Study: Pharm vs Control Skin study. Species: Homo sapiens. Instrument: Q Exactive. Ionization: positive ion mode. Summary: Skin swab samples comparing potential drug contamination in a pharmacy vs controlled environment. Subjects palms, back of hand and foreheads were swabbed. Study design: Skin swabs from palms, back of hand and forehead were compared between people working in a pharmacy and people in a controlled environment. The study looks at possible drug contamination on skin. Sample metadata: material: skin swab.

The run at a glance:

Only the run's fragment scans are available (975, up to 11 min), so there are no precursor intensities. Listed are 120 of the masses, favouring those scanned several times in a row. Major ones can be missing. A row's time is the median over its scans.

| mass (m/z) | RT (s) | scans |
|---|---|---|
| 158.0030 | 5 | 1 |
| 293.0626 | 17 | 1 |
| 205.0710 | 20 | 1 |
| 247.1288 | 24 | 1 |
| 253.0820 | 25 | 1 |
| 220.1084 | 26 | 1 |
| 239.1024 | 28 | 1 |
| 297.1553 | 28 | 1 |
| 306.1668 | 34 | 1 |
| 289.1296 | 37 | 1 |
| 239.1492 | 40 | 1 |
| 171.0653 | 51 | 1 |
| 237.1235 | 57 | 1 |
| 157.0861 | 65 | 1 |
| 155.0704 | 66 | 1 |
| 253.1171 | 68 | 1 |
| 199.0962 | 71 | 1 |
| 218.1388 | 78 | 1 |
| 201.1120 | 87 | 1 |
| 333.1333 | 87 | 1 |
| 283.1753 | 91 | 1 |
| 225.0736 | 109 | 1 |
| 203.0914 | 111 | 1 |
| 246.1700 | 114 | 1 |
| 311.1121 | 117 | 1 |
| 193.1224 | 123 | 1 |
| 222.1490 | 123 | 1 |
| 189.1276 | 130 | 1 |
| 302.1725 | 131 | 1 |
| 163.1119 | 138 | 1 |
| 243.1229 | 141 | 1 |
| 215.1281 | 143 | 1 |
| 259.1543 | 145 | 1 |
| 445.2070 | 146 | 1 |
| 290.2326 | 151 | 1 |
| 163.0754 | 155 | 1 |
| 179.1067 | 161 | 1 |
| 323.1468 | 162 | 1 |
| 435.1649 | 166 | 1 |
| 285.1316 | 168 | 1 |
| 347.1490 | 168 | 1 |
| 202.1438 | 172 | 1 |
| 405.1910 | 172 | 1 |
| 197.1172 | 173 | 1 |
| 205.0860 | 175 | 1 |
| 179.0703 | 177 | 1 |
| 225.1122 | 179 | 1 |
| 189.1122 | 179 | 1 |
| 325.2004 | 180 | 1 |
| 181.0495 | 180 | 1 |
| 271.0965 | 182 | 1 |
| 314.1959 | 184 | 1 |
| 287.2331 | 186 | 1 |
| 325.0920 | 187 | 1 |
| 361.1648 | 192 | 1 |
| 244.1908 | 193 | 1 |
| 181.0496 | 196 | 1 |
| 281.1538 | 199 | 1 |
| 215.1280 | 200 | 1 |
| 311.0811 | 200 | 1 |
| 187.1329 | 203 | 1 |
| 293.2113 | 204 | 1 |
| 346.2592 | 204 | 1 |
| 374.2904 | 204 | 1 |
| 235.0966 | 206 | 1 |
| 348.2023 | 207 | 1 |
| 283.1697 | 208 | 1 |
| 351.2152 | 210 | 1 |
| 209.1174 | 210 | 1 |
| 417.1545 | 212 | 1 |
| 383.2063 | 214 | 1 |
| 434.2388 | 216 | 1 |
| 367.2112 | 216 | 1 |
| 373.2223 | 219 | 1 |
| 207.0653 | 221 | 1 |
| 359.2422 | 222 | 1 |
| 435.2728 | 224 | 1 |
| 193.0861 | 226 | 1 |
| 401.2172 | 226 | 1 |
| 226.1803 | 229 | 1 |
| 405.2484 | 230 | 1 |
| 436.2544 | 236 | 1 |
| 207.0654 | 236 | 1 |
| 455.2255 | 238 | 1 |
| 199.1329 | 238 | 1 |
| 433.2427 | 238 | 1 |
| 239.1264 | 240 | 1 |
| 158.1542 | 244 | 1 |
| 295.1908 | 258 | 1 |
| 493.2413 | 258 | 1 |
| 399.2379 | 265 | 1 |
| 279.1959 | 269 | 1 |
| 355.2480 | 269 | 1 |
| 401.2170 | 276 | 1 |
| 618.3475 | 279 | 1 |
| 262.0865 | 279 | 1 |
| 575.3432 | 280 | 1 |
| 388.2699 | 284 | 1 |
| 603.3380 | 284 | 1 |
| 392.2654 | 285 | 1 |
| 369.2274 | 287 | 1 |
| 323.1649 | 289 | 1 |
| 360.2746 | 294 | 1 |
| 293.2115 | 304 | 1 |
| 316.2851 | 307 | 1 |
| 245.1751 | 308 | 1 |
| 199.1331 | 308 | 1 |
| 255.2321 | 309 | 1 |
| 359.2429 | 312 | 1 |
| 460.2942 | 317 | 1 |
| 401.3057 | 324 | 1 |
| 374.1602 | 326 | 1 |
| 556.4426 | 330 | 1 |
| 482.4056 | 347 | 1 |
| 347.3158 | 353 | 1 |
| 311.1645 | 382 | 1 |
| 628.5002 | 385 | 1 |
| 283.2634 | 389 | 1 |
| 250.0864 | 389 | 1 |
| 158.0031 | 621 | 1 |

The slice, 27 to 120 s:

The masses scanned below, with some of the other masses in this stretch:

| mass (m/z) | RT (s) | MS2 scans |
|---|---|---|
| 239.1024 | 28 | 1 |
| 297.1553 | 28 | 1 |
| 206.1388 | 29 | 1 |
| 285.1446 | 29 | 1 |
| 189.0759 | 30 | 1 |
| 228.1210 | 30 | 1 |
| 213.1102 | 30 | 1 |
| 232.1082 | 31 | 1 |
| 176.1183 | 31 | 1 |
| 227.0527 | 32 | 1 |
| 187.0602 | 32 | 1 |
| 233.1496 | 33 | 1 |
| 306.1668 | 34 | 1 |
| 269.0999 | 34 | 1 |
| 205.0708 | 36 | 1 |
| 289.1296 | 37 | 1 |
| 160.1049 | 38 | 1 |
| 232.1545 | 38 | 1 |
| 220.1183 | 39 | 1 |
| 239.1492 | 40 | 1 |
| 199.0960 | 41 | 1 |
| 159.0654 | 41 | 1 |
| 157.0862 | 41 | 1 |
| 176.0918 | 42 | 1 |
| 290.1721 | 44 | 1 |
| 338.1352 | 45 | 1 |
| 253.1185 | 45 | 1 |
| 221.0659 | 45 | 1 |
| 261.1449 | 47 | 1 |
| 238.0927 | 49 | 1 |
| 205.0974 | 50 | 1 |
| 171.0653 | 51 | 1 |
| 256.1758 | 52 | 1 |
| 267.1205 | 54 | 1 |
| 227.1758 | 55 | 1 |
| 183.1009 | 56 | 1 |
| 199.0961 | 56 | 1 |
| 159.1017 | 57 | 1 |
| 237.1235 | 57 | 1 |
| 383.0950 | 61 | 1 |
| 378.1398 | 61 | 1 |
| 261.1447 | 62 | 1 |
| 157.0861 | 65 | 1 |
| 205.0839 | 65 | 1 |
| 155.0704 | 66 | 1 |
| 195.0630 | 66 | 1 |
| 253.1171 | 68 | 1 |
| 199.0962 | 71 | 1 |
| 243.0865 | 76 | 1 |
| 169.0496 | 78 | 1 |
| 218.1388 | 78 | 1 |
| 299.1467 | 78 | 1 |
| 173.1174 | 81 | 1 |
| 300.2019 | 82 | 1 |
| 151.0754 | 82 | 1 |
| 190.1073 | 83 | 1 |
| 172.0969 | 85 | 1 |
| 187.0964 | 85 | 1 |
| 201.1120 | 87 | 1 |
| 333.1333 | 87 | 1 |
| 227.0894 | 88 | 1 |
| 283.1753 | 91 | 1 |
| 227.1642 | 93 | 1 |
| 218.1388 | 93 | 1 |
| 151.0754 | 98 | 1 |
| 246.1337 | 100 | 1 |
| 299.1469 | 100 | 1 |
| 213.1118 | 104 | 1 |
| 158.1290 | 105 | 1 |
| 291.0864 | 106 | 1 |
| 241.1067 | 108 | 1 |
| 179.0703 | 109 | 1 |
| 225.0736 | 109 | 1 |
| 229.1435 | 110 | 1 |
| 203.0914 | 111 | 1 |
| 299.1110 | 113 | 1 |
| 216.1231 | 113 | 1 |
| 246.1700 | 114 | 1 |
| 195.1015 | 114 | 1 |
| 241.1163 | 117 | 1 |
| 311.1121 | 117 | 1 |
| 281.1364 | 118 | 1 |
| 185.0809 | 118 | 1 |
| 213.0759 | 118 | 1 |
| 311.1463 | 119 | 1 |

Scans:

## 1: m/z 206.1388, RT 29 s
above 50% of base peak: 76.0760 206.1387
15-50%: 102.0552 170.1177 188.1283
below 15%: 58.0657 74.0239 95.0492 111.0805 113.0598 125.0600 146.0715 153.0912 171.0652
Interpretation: Level 3: C9H19NO4 | [M+H]+ | Dexpanthenol or isomer | O=C(NCCCO)C(O)C(C)(C)CO.
Peaks: 206.1387 precursor | 188.1283 C9H18NO3+ | 170.1177 C9H16NO2+ | 113.0598 C6H9O2+ | 102.0552 C4H8NO2+ | 95.0492 C6H7O+ | 76.0760 C3H10NO+ | 74.0239 C2H4NO2+ | 58.0657 C3H8N+

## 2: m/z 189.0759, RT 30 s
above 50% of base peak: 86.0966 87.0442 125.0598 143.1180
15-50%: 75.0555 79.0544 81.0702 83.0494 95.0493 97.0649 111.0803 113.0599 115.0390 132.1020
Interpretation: Neutral losses: CH2O2 + H2O to 125.0598. Fragments with one fitting formula: 125.0598 C7H9O2+, 115.0390 C5H7O3+, 113.0599 C6H9O2+, 111.0803 C7H11O+, 97.0649 C6H9O+, 95.0493 C6H7O+, 87.0442 C4H7O2+, 83.0494 C5H7O+, 81.0702 C6H9+, 79.0544 C6H7+.

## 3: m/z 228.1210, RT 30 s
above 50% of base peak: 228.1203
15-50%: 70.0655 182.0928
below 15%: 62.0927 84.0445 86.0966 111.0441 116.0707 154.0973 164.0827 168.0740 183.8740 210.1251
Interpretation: Comes out with scan 1, and together they fit one molecule, C9H19NO4, as [M+H]+ there and [M+Na]+ here. From this scan alone: Fragments with one fitting formula: 154.0973 C7H12N3O+, 116.0707 C5H10NO2+, 111.0441 C6H7O2+, 86.0966 C5H12N+, 70.0655 C4H8N+.

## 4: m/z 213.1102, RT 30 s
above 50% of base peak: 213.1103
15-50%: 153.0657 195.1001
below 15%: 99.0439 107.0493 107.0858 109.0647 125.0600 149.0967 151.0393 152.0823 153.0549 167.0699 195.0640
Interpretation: Neutral losses: H2O to 195.1001. Fragments with one fitting formula: 153.0657 C7H9N2O2+, 153.0549 C8H9O3+, 152.0823 C7H10N3O+, 109.0647 C7H9O+, 99.0439 C5H7O2+.

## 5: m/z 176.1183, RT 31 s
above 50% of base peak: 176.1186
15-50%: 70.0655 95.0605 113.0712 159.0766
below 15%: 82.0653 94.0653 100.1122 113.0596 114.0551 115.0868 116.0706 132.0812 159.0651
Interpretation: The ion is C10H14N3+. Possibly formed in the source.

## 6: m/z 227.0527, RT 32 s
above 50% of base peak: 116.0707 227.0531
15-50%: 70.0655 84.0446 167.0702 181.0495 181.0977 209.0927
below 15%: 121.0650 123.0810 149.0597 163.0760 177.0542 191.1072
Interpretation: Fragments with one fitting formula: 84.0446 C4H6NO+.

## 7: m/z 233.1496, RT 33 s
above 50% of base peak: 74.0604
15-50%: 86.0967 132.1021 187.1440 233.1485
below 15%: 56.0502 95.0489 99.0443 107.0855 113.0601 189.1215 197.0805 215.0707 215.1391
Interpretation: Likely formula C10H20N2O4 ([M+H]+, ion C10H21N2O4+). Class: Carboxylic acids and derivatives.
Peaks: 233.1485 precursor | 215.1391 C10H19N2O3+ | 187.1440 C9H19N2O2+ | 132.1021 C6H14NO2+ | 113.0601 C6H9O2+ | 107.0855 C8H11+ | 99.0443 C5H7O2+ | 95.0489 C6H7O+ | 86.0967 C5H12N+ | 74.0604 C3H8NO+ | 56.0502 C3H6N+

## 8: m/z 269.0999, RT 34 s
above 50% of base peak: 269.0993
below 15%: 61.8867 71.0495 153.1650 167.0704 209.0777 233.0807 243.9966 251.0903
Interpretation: Tentative composition C11H18NaO6+.

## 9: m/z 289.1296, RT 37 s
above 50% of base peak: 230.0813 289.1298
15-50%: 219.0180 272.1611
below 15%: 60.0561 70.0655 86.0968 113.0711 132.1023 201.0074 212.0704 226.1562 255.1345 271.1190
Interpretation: Tentative composition C14H17N4O3+.
Peaks: 289.1298 precursor | 271.1190 C14H15N4O2+ | 230.0813 C13H12NO3+ | 212.0704 C13H10NO2+ | 113.0711 C5H9N2O+ | 86.0968 C5H12N+ | 70.0655 C4H8N+

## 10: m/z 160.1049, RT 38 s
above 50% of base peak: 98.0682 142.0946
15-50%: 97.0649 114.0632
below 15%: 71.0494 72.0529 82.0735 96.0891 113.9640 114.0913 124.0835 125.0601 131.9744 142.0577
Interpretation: The ion is C8H15O3+. The selected precursor is its M+1 isotope peak.

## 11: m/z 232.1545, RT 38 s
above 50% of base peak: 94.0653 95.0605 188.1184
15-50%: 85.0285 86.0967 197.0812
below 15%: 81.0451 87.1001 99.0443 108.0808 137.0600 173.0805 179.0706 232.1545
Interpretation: Tentative composition C11H22NO4+. Some main peaks are unassigned, so the spectrum may be mixed.

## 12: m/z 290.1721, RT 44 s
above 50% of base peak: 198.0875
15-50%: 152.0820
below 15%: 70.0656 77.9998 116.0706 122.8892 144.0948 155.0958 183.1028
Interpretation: Fragments with one fitting formula: 116.0706 C5H10NO2+, 70.0656 C4H8N+.

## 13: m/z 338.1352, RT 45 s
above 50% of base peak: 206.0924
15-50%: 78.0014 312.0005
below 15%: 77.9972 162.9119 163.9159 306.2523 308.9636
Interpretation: Tentative composition C15H20N3O6+. A better scan would help confirm this.
Peaks: 206.0924 C10H12N3O2+ | 77.9972 C4NO+

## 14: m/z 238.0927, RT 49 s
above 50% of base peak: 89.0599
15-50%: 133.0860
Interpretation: Candidate ion formulas, none certain: C8H16NO7+ 0.50. Assuming C8H16NO7+: fragment formulas: 133.0860 C6H13O3+, 89.0599 C4H9O2+.

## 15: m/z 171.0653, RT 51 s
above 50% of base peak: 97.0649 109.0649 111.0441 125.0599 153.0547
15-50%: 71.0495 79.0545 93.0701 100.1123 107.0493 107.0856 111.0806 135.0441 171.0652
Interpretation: Likely formula C8H10O4 ([M+H]+, ion C8H11O4+).
Ranked candidates for C8H10O4 [M+H]+: 3,4-dihydroxyphenylglycol, OCC(O)c1ccc(O)c(O)c1: 7% | 1,6-dihydroxy-2-methylcyclohexa-2,4-dienecarboxylic acid, CC1=CC=CC(O)C1(O)C(=O)O: 3% | none of these: 90%
Peaks: 171.0652 precursor | 153.0547 C8H9O3+ | 135.0441 C8H7O2+ | 125.0599 C7H9O2+ | 111.0441 C6H7O2+ | 109.0649 C7H9O+ | 107.0493 C7H7O+ | 97.0649 C6H9O+ | 93.0701 C7H9+ | 79.0545 C6H7+ | 71.0495 C4H7O+

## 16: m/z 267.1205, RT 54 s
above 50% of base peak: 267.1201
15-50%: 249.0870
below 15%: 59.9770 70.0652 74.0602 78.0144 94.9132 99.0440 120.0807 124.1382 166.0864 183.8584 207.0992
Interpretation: Neutral losses: C2H4O2 to 207.0992. Fragments with one fitting formula: 120.0807 C8H10N+, 99.0440 C5H7O2+, 74.0602 C3H8NO+, 70.0652 C4H8N+.

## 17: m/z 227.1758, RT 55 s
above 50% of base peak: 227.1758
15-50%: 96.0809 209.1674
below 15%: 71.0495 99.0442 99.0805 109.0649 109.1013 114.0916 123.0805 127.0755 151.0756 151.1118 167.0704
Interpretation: Tentative composition C12H23N2O2+.
Peaks: 227.1758 precursor | 151.1118 C10H15O+ | 127.0755 C7H11O2+ | 114.0916 C6H12NO+ | 109.1013 C8H13+ | 109.0649 C7H9O+ | 99.0805 C6H11O+ | 99.0442 C5H7O2+ | 96.0809 C6H10N+ | 71.0495 C4H7O+

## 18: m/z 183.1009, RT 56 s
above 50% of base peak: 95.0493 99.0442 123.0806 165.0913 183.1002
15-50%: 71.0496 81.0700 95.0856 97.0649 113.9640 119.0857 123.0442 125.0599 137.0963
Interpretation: Neutral losses: H2O to 165.0913, CH2O2 to 137.0963, CH2O2 + H2O to 119.0857. Fragments with one fitting formula: 165.0913 C10H13O2+, 137.0963 C9H13O+, 125.0599 C7H9O2+, 123.0442 C7H7O2+, 119.0857 C9H11+, 99.0442 C5H7O2+, 97.0649 C6H9O+, 95.0856 C7H11+, 95.0493 C6H7O+, 81.0700 C6H9+, 71.0496 C4H7O+.

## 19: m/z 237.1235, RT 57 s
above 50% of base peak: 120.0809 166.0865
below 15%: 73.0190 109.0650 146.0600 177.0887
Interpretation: [M+H]+ of C12H16N2O3; a weak lead is Ala-phe, CC(N)C(=O)NC(Cc1ccccc1)C(=O)O or something close to it. Class: Carboxylic acids and derivatives.
Ranked candidates for C12H16N2O3 [M+H]+: Ala-phe, CC(N)C(=O)NC(Cc1ccccc1)C(=O)O: 13% | none of these: 87%
Peaks: 166.0865 C9H12NO2+ | 146.0600 C9H8NO+ | 120.0809 C8H10N+ | 109.0650 C7H9O+

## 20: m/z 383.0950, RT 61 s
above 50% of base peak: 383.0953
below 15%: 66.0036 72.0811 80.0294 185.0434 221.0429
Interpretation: Tentative composition C15H20NaO10+. A better scan would help confirm this.

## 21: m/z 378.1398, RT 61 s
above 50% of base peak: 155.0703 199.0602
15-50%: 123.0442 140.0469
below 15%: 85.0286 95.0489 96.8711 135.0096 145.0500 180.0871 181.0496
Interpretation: Glucosyringic acid, COc1cc(C(=O)O)cc(OC)c1OC1OC(CO)C(O)C(O)C1O or a close isomer (C15H20O10, [M+NH4]+). Class: Tannins.
Ranked candidates for C15H20O10 [M+NH4]+: Glucosyringic acid, COc1cc(C(=O)O)cc(OC)c1OC1OC(CO)C(O)C(O)C1O: 40% | Benzoic acid + 1O, 2MeO, O-Hex, COc1cc(C(=O)OC2OC(CO)C(O)C(O)C2O)cc(OC)c1O: 12% | none of these: 48%
Peaks: 199.0602 C9H11O5+ | 181.0496 C9H9O4+ | 180.0871 C6H14NO5+ | 155.0703 C8H11O3+ | 145.0500 C6H9O4+ | 140.0469 C7H8O3+• | 123.0442 C7H7O2+ | 95.0489 C6H7O+ | 85.0286 C4H5O2+

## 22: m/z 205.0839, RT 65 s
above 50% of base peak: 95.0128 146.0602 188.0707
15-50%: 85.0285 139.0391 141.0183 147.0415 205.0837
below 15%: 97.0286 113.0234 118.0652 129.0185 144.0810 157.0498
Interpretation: The ion is C10H14NaO3+. Another ion of the same compound would help confirm this. Some main peaks are unassigned, so the spectrum may be mixed.

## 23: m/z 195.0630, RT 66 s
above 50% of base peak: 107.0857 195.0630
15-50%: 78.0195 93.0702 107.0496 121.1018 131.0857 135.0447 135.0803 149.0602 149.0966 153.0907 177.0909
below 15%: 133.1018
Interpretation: Tentative composition C8H12NaO4+.

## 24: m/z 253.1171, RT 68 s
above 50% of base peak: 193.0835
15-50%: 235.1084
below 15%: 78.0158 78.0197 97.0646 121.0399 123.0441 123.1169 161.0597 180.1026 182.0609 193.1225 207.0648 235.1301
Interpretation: Fragments with one fitting formula: 123.1169 C9H15+, 123.0441 C7H7O2+.

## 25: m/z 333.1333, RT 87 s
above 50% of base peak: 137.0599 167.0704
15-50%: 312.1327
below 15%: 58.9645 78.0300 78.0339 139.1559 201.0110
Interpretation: Tentative composition C18H21O6+.
Peaks: 167.0704 C9H11O3+ | 137.0599 C8H9O2+

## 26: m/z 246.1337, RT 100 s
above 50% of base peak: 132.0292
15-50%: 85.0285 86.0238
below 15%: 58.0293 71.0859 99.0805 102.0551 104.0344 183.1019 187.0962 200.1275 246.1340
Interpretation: Likely formula C11H19NO5 ([M+H]+, ion C11H20NO5+). Class: Carboxylic acids and derivatives.
Ranked candidates for C11H19NO5 [M+H]+: CCCCCC(=O)CC(NCC(=O)O)C(=O)O (in silico): 12% | none of these: 88%
Peaks: 246.1340 precursor | 200.1275 C10H18NO3+ | 187.0962 C9H15O4+ | 132.0292 C4H6NO4+ | 104.0344 C3H6NO3+ | 102.0551 C4H8NO2+ | 99.0805 C6H11O+ | 86.0238 C3H4NO2+ | 85.0285 C4H5O2+ | 71.0859 C5H11+

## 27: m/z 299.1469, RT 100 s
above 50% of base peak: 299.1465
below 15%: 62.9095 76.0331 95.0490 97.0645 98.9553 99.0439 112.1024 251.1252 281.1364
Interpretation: Tentative composition C13H24NaO6+.
Peaks: 299.1465 precursor | 281.1364 C13H22NaO5+ | 251.1252 C12H20NaO4+ | 99.0439 C5H7O2+ | 97.0645 C6H9O+ | 95.0490 C6H7O+

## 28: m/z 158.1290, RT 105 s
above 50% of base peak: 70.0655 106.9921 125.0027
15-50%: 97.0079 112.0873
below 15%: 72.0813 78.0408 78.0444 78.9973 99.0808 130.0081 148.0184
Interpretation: Tentative composition C7H16N3O+. Some main peaks are unassigned, so the spectrum may be mixed.

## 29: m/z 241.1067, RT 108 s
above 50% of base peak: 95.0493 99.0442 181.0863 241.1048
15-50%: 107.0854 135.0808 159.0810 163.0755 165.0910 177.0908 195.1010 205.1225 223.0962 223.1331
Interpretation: Tentative composition C12H17O5+. A better scan would help confirm this.
Peaks: 241.1048 precursor | 223.0962 C12H15O4+ | 195.1010 C11H15O3+ | 181.0863 C10H13O3+ | 177.0908 C11H13O2+ | 165.0910 C10H13O2+ | 163.0755 C10H11O2+ | 159.0810 C11H11O+ | 135.0808 C9H11O+ | 107.0854 C8H11+ | 99.0442 C5H7O2+ | 95.0493 C6H7O+

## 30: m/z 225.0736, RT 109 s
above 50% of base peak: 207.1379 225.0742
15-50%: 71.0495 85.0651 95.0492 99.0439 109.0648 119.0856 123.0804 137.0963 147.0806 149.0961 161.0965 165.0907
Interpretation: Likely formula C9H14O5 ([M+Na]+, ion C9H14NaO5+).
Peaks: 225.0742 precursor | 109.0648 C7H9O+ | 99.0439 C5H7O2+ | 95.0492 C6H7O+ | 85.0651 C5H9O+ | 71.0495 C4H7O+

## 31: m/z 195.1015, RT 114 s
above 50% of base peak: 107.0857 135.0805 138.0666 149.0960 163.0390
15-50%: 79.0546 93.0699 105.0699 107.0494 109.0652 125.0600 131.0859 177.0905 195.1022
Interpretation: Likely formula C11H14O3 ([M+H]+, ion C11H15O3+).
Peaks: 195.1022 precursor | 177.0905 C11H13O2+ | 149.0960 C10H13O+ | 135.0805 C9H11O+ | 131.0859 C10H11+ | 125.0600 C7H9O2+ | 109.0652 C7H9O+ | 107.0857 C8H11+ | 107.0494 C7H7O+ | 105.0699 C8H9+ | 93.0699 C7H9+ | 79.0546 C6H7+

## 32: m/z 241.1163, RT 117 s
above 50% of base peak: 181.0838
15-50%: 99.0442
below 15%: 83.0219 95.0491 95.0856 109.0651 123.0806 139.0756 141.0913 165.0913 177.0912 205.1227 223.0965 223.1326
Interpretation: Fragments with one fitting formula: 141.0913 C8H13O2+, 99.0442 C5H7O2+, 95.0491 C6H7O+.

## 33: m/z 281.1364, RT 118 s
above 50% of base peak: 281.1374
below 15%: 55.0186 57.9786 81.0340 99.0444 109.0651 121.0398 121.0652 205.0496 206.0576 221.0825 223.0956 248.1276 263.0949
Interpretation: Fragments with one fitting formula: 109.0651 C7H9O+, 99.0444 C5H7O2+, 81.0340 C5H5O+.

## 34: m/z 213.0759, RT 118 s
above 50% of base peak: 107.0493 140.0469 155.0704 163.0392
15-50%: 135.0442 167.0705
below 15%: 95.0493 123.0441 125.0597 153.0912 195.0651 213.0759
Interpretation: [M+H]+ of C10H12O5, probably Danielone, COc1cc(C(=O)CO)cc(OC)c1O.
Ranked candidates for C10H12O5 [M+H]+: Danielone, COc1cc(C(=O)CO)cc(OC)c1O: 75% | none of these: 25%
Peaks: 213.0759 precursor | 195.0651 C10H11O4+ | 167.0705 C9H11O3+ | 163.0392 C9H7O3+ | 155.0704 C8H11O3+ | 140.0469 C7H8O3+• | 135.0442 C8H7O2+ methylenedioxybenzyl or methoxybenzoyl | 125.0597 C7H9O2+ | 123.0441 C7H7O2+ | 107.0493 C7H7O+ | 95.0493 C6H7O+

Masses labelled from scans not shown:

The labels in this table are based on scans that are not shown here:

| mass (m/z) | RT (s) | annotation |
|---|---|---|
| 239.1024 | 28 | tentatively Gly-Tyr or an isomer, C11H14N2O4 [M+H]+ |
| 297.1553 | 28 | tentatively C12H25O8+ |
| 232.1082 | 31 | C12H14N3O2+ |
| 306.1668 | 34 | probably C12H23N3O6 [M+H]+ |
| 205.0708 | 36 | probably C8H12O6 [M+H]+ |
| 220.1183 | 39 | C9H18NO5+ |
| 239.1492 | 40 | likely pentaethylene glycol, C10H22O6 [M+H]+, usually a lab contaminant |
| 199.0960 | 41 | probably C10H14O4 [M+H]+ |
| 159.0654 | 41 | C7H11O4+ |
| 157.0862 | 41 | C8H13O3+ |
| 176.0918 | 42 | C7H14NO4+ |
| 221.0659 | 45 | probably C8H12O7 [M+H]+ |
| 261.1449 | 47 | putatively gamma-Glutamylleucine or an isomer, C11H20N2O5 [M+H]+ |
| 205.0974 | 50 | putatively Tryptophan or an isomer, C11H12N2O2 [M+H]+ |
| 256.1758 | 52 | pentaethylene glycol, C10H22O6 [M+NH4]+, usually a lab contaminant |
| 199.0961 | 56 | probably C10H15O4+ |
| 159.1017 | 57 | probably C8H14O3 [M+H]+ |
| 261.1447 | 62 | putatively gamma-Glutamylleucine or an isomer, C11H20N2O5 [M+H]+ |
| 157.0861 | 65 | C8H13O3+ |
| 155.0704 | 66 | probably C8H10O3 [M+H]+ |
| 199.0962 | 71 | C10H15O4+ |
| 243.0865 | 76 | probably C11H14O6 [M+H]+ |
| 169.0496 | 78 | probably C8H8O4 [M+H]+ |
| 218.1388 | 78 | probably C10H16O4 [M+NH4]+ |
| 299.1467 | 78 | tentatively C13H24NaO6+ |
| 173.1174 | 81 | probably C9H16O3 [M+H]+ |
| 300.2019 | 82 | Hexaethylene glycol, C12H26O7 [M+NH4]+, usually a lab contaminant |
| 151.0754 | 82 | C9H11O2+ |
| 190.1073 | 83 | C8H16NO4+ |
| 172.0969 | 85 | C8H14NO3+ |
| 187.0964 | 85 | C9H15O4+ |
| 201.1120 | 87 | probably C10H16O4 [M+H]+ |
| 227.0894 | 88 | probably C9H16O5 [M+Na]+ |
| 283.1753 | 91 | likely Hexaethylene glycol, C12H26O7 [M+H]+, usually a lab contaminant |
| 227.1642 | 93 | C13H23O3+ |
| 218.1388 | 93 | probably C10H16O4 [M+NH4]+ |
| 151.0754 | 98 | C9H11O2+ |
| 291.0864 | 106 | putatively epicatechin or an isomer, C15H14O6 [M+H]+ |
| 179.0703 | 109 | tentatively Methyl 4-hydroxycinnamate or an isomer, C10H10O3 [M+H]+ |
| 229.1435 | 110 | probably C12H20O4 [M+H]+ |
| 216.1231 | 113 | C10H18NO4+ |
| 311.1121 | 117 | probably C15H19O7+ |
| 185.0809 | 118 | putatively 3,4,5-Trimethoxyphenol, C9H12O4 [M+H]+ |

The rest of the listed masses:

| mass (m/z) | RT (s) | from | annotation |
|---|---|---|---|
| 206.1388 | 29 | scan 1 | tentatively Dexpanthenol or an isomer, C9H19NO4 [M+H]+ |
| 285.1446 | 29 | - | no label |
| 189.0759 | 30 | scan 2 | no label |
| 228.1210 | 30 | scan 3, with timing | probably [M+Na]+ of the molecule that gives 206.1388 (tentatively Dexpanthenol or an isomer) |
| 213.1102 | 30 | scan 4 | no label |
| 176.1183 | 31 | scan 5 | probably C10H14N3+ |
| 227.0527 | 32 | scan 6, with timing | probably [M+Na]+ of the molecule that gives 205.0708 (C8H12O6) |
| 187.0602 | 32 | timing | probably [M+H-H2O]+ of the molecule that gives 205.0708 (C8H12O6) |
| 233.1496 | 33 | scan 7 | probably C10H20N2O4 [M+H]+ |
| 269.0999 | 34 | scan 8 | tentatively C11H18NaO6+ |
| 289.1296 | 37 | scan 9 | tentatively C14H17N4O3+ |
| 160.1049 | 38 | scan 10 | perhaps an isotope peak of C8H15O3+ |
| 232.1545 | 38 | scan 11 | tentatively C11H22NO4+ (the spectrum may be mixed) |
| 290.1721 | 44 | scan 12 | no label |
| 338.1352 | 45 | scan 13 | tentatively C15H20N3O6+ |
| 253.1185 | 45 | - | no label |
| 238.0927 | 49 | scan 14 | no label |
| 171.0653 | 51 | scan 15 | probably C8H10O4 [M+H]+ |
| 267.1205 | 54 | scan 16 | no label |
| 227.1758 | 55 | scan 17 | tentatively C12H23N2O2+ |
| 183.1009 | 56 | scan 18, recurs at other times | no label (perhaps background, or a peak's tail) |
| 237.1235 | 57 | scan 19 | tentatively Ala-phe or an isomer, C12H16N2O3 [M+H]+ |
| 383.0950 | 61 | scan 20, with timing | probably [M+Na]+ of the molecule that gives 378.1398 (Glucosyringic acid or an isomer) |
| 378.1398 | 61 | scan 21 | Glucosyringic acid or an isomer, C15H20O10 [M+NH4]+ |
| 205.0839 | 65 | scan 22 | probably C10H14NaO3+ (the spectrum may be mixed) |
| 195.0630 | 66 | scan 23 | tentatively C8H12NaO4+ |
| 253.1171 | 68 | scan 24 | no label |
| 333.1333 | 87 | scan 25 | tentatively C18H21O6+ |
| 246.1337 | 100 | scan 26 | probably C11H19NO5 [M+H]+ |
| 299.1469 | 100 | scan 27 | tentatively C13H24NaO6+ |
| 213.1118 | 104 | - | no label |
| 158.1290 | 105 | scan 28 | tentatively C7H16N3O+ (the spectrum may be mixed) |
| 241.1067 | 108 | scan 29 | tentatively C12H17O5+ |
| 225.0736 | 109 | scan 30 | probably C9H14O5 [M+Na]+ |
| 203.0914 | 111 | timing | probably [M+H]+ of the molecule that gives 225.0736 (C9H14O5) |
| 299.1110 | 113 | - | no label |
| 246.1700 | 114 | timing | probably [M+NH4]+ of the molecule that gives 229.1435 (C12H20O4) |
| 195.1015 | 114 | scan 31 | probably C11H14O3 [M+H]+ |
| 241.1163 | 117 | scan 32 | no label |
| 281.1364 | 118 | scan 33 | no label |
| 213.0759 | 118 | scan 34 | likely Danielone, C10H12O5 [M+H]+ |
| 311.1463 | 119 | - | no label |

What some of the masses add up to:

- At 29 s, 2 masses probably come from one molecule, tentatively Dexpanthenol or an isomer (C9H19NO4): 206.1388 [M+H]+ and 228.1210 [M+Na]+.
- At 36 s, 3 masses probably come from one molecule, C8H12O6: 205.0708 [M+H]+, 227.0527 [M+Na]+ and 187.0602 [M+H-H2O]+.
- At 61 s, 2 masses probably come from one molecule, Glucosyringic acid or an isomer (C15H20O10): 378.1398 [M+NH4]+ and 383.0950 [M+Na]+.
- At 109 s, 2 masses probably come from one molecule, C9H14O5: 225.0736 [M+Na]+ and 203.0914 [M+H]+.
- At 110 s, 2 masses probably come from one molecule, C12H20O4: 229.1435 [M+H]+ and 246.1700 [M+NH4]+.